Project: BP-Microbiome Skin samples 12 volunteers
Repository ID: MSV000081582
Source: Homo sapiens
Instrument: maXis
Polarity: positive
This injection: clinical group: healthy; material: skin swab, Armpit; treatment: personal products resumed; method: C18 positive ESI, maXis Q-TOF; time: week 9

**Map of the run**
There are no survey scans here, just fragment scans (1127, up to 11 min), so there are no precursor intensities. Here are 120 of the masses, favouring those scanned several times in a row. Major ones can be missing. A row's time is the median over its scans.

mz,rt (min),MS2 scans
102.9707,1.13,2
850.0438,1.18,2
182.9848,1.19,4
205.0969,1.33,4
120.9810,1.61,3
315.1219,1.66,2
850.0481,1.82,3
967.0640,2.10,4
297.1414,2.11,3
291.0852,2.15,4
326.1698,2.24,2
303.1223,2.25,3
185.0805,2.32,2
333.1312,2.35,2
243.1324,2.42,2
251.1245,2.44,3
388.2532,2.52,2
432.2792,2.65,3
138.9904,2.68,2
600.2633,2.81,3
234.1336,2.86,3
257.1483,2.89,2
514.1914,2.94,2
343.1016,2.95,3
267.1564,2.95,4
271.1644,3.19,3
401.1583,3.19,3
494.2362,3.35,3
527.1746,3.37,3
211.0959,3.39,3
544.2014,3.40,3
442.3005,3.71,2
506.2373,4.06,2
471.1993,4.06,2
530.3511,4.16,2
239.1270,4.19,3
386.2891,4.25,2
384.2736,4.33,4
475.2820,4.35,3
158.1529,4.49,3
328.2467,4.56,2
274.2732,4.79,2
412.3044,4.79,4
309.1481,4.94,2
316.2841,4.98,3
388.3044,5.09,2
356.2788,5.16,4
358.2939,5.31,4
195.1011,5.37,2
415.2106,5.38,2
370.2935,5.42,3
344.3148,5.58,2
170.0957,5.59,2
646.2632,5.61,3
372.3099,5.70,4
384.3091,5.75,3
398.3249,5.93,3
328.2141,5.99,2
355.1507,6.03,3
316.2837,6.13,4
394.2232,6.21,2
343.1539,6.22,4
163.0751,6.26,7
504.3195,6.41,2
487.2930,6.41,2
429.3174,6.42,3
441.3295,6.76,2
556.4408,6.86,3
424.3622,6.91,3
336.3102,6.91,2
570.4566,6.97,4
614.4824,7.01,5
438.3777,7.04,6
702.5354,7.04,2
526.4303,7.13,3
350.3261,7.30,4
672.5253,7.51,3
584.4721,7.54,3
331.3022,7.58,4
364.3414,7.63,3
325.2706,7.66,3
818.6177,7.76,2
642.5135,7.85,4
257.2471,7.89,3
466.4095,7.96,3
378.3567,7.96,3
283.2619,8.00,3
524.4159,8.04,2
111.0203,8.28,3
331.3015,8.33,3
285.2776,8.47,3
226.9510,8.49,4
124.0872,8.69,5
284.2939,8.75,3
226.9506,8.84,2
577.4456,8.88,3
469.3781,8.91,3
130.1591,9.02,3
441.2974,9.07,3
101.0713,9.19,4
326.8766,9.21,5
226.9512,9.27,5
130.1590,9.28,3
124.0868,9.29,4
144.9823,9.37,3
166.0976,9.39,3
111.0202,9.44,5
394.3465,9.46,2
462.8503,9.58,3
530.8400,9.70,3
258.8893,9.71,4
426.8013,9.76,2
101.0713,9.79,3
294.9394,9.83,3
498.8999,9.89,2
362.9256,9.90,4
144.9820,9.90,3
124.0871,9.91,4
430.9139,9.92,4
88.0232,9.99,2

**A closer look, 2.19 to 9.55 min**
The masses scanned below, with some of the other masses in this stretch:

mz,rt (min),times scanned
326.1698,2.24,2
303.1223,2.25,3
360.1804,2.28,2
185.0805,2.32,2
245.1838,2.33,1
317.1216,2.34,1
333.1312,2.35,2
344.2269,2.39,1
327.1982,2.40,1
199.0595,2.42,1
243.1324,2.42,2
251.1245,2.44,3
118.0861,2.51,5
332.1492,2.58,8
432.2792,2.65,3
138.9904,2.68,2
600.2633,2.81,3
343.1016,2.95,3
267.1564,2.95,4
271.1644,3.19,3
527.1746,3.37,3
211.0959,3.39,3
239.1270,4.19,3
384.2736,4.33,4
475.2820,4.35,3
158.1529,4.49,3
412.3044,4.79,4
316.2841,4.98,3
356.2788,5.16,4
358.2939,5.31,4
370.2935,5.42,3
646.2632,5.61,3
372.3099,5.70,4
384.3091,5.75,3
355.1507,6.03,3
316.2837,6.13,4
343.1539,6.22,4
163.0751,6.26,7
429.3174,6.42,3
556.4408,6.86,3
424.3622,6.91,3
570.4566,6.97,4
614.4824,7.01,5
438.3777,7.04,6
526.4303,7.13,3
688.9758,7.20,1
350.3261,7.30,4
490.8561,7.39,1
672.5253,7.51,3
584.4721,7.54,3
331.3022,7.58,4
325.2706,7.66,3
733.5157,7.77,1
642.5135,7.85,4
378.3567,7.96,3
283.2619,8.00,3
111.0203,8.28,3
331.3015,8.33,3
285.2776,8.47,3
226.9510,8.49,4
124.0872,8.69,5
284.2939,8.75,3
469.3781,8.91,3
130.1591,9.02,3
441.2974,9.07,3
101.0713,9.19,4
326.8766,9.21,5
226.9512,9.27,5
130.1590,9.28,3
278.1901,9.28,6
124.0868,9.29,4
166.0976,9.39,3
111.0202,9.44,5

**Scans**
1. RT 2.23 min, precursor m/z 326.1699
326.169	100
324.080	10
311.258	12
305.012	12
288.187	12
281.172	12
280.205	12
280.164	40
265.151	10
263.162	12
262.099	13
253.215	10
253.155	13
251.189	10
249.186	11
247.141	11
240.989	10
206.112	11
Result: Best ion formula, uncertain: C15H24N3O5+. A better scan would help confirm this.

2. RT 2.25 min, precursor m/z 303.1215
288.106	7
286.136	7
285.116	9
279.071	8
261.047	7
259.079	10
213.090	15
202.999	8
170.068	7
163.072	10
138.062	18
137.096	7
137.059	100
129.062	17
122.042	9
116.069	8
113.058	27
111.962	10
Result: Best ion formula, uncertain: C17H19O5+. A better scan would help confirm this.
Assigned peaks: 213.090 = C14H13O2+ (loss of C3H6O3) | 137.096 = C9H13O+ (loss of C8H6O4) | 137.059 = C8H9O2+ (loss of C9H10O3) | 113.058 = C6H9O2+ (loss of C11H10O3)

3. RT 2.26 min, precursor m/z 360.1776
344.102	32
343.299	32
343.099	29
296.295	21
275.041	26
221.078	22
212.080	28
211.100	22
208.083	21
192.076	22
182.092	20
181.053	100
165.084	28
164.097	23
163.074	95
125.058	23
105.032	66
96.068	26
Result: Best ion formula, uncertain: C20H26NO5+. A better scan would help confirm this. Some main peaks are unassigned, so the spectrum may be mixed.

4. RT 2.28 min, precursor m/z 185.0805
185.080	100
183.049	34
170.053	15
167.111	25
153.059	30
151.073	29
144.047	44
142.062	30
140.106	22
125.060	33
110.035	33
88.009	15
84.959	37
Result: The ion is C9H13O4+. A better scan would help confirm this. Some main peaks are unassigned, so the spectrum may be mixed.

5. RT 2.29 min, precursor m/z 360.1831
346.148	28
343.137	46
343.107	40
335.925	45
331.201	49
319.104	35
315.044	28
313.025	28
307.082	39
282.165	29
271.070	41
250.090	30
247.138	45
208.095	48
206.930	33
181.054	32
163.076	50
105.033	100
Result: Best ion formula, uncertain: C20H26NO5+. A better scan would help confirm this. Some main peaks are unassigned, so the spectrum may be mixed.

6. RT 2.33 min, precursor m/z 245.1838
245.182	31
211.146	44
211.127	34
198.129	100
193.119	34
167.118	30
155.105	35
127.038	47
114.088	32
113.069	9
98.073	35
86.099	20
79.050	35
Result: Best ion formula, uncertain: C12H25N2O3+. A better scan would help confirm this. Some main peaks are unassigned, so the spectrum may be mixed.

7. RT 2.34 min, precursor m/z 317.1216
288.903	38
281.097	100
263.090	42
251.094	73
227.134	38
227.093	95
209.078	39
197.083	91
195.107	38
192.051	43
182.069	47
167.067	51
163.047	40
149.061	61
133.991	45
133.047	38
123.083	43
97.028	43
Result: Best ion formula, uncertain: C14H21O8+. A better scan would help confirm this.

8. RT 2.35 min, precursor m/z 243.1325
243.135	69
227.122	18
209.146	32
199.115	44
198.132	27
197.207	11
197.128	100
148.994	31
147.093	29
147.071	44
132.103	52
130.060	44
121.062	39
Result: The ion is C11H19N2O4+. A better scan would help confirm this.

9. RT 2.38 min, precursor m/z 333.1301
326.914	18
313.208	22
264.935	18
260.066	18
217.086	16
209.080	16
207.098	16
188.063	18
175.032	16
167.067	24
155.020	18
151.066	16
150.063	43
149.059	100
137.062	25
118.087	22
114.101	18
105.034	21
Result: Best ion formula, uncertain: C18H21O6+. A better scan would help confirm this. Some main peaks are unassigned, so the spectrum may be mixed.

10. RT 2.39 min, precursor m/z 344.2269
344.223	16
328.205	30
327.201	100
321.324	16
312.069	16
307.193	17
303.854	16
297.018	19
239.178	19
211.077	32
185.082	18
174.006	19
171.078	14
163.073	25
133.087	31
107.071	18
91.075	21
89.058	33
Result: The ion is C14H34NO8+. A better scan would help confirm this. Some main peaks are unassigned, so the spectrum may be mixed.

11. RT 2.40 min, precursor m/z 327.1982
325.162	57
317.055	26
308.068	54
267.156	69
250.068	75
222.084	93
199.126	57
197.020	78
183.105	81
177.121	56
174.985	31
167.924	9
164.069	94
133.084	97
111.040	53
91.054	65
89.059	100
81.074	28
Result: Best ion formula, uncertain: C14H31O8+. A better scan would help confirm this. Some main peaks are unassigned, so the spectrum may be mixed.

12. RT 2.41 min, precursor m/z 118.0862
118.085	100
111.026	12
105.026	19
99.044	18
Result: Best ion formula, uncertain: C5H12NO2+.

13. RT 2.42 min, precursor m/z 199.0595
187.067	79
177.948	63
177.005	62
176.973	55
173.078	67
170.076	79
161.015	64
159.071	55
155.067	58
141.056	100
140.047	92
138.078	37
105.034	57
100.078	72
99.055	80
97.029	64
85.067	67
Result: The ion is C9H11O5+. A better scan would help confirm this. Some main peaks are unassigned, so the spectrum may be mixed.

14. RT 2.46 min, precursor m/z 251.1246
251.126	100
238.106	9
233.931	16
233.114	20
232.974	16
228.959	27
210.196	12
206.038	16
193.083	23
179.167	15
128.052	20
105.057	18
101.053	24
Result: Best ion formula, uncertain: C12H20NaO4+. A better scan would help confirm this.

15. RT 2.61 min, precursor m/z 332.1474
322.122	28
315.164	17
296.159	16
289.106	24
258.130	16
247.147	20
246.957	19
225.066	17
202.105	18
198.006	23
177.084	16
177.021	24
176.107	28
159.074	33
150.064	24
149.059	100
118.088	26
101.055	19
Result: Best ion formula, uncertain: C18H22NO5+. A better scan would help confirm this. Some main peaks are unassigned, so the spectrum may be mixed.

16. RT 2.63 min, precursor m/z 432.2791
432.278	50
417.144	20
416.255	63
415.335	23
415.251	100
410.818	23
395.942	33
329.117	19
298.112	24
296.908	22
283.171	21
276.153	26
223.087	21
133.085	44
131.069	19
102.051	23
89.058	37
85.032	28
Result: Best ion formula, uncertain: C18H42NO10+. Another ion of the same compound would help confirm this. Some main peaks are unassigned, so the spectrum may be mixed.

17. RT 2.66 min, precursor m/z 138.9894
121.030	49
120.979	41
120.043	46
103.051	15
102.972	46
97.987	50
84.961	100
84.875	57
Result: Reads as inorganic or metal-containing ion.

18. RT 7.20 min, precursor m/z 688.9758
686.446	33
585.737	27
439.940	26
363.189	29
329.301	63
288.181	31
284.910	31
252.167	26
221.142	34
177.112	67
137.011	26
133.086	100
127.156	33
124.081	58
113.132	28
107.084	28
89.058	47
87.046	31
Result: Fragments with one fitting formula: 113.132 C8H17+, 89.058 C4H9O2+. Commonly read as 89.058 (polyethylene glycol unit), though other structures fit. Formula: undetermined. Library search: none.

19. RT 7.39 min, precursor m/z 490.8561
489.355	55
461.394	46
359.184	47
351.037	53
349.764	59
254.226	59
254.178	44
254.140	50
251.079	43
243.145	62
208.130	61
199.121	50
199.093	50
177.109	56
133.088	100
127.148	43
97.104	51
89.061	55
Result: Fragments with one fitting formula: 127.148 C9H19+, 89.061 C4H9O2+. Commonly read as 89.061 (polyethylene glycol unit), though other structures fit. Formula: undetermined. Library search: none.

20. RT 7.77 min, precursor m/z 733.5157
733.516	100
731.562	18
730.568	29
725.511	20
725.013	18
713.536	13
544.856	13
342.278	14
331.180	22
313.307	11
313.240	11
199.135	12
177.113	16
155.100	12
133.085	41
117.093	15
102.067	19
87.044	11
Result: Fragments with one fitting formula: 87.044 C4H7O2+. Formula: undetermined. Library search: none.

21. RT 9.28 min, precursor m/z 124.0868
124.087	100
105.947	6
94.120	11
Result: The ion is C6H10N3+. A better scan would help confirm this.

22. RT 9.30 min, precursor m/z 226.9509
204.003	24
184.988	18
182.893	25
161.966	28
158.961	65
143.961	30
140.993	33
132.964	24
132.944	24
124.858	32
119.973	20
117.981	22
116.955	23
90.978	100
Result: Reads as salt cluster ion. A better scan would help confirm this.

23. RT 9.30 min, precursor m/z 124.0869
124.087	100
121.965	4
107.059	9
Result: Likely formula C6H9N3 ([M+H]+, ion C6H10N3+). A better scan would help confirm this.
Possible structures for C6H9N3 [M+H]+ (probability): 2-amino-4,6-dimethylpyrimidine, Cc1cc(C)nc(N)n1, p=41% | 2,5-dimethylpyrimidin-4-amine, Cc1ncc(C)c(N)n1, p=4% | none of these, p=55%
Assigned peaks: 124.087 = precursor | 107.059 = C6H7N2+ (loss of NH3)

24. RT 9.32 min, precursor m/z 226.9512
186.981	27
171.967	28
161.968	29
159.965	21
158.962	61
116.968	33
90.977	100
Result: Reads as salt cluster ion.

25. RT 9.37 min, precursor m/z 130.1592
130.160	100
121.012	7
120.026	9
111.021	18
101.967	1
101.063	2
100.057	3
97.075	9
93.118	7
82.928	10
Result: Best ion formula, uncertain: C8H20N+.

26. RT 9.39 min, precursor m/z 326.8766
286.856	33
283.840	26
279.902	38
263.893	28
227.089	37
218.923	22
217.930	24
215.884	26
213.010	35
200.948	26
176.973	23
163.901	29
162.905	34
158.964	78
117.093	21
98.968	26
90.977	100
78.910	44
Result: Probably not a sample metabolite as such: salt cluster ion, C2H4O4Cl2F3Na3K+. A better scan would help confirm this.

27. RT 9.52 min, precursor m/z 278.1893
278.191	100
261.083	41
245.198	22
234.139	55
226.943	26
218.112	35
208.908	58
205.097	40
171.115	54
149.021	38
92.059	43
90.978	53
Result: Best ion formula, uncertain: C20H24N+. A better scan would help confirm this. Some main peaks are unassigned, so the spectrum may be mixed.

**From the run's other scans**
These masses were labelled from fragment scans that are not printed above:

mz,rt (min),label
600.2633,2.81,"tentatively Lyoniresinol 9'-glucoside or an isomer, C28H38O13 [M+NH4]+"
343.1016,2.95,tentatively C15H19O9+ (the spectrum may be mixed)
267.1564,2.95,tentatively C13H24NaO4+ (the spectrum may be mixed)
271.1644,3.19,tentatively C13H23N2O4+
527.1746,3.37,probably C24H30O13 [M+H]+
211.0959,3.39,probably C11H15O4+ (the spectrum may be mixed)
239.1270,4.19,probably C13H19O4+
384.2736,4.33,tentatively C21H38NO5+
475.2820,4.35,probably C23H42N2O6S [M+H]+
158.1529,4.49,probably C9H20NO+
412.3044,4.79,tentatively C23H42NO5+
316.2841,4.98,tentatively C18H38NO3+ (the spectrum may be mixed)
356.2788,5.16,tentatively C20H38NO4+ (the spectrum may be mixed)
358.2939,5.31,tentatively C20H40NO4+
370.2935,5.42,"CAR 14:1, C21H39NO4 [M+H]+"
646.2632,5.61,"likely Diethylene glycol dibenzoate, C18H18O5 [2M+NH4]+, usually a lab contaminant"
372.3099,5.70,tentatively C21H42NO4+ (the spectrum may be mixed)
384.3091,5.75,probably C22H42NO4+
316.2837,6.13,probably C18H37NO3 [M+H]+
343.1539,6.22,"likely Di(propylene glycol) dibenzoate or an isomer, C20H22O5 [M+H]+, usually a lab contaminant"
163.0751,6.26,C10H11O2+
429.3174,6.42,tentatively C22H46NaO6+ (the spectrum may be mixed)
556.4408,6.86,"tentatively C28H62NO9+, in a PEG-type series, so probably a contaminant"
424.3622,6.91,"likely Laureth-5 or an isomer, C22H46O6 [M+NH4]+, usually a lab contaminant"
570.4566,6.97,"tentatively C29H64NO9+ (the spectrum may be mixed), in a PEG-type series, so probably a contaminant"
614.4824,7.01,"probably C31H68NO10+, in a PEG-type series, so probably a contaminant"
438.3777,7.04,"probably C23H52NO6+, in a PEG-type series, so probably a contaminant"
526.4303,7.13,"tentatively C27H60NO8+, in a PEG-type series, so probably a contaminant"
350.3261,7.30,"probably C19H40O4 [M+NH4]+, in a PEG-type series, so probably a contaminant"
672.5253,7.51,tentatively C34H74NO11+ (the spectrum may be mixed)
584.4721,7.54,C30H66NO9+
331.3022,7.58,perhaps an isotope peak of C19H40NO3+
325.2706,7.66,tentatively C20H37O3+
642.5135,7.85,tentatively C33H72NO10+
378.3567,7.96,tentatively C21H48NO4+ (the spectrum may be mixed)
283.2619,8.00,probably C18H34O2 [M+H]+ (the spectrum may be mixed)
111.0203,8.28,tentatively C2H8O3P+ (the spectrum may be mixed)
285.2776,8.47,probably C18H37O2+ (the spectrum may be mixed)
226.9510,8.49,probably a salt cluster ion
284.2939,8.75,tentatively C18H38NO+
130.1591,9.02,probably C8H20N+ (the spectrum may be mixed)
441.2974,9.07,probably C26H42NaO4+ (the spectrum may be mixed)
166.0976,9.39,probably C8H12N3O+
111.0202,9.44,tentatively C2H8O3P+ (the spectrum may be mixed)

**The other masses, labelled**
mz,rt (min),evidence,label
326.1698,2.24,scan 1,tentatively C15H24N3O5+
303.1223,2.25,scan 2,tentatively C17H19O5+
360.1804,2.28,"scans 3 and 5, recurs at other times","tentatively C20H26NO5+ (the spectrum may be mixed) (perhaps background, or a peak's tail)"
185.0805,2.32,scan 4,probably C9H13O4+ (the spectrum may be mixed)
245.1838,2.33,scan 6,tentatively C12H25N2O3+ (the spectrum may be mixed)
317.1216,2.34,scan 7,tentatively C14H21O8+
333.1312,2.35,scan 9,tentatively C18H21O6+ (the spectrum may be mixed)
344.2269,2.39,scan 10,probably C14H34NO8+ (the spectrum may be mixed)
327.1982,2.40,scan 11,tentatively C14H31O8+ (the spectrum may be mixed)
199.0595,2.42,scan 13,probably C9H11O5+ (the spectrum may be mixed)
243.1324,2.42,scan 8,probably C11H19N2O4+
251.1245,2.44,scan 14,tentatively C12H20NaO4+
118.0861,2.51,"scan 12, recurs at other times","tentatively C5H12NO2+ (perhaps background, or a peak's tail)"
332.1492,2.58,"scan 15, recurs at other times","tentatively C18H22NO5+ (the spectrum may be mixed) (perhaps background, or a peak's tail)"
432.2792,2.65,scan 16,tentatively C18H42NO10+ (the spectrum may be mixed)
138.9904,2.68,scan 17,probably an inorganic or metal-containing ion
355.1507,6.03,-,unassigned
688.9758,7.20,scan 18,unassigned
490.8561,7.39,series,"probably an ethoxylated polymer, one of a series with steps of C2H4O"
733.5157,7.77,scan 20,unassigned
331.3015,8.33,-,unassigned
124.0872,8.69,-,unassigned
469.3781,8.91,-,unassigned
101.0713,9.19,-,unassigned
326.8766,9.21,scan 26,probably a salt cluster ion
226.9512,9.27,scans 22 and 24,probably a salt cluster ion
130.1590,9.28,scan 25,tentatively C8H20N+
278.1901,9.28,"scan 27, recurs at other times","tentatively C20H24N+ (the spectrum may be mixed) (perhaps background, or a peak's tail)"
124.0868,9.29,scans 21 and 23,probably C6H9N3 [M+H]+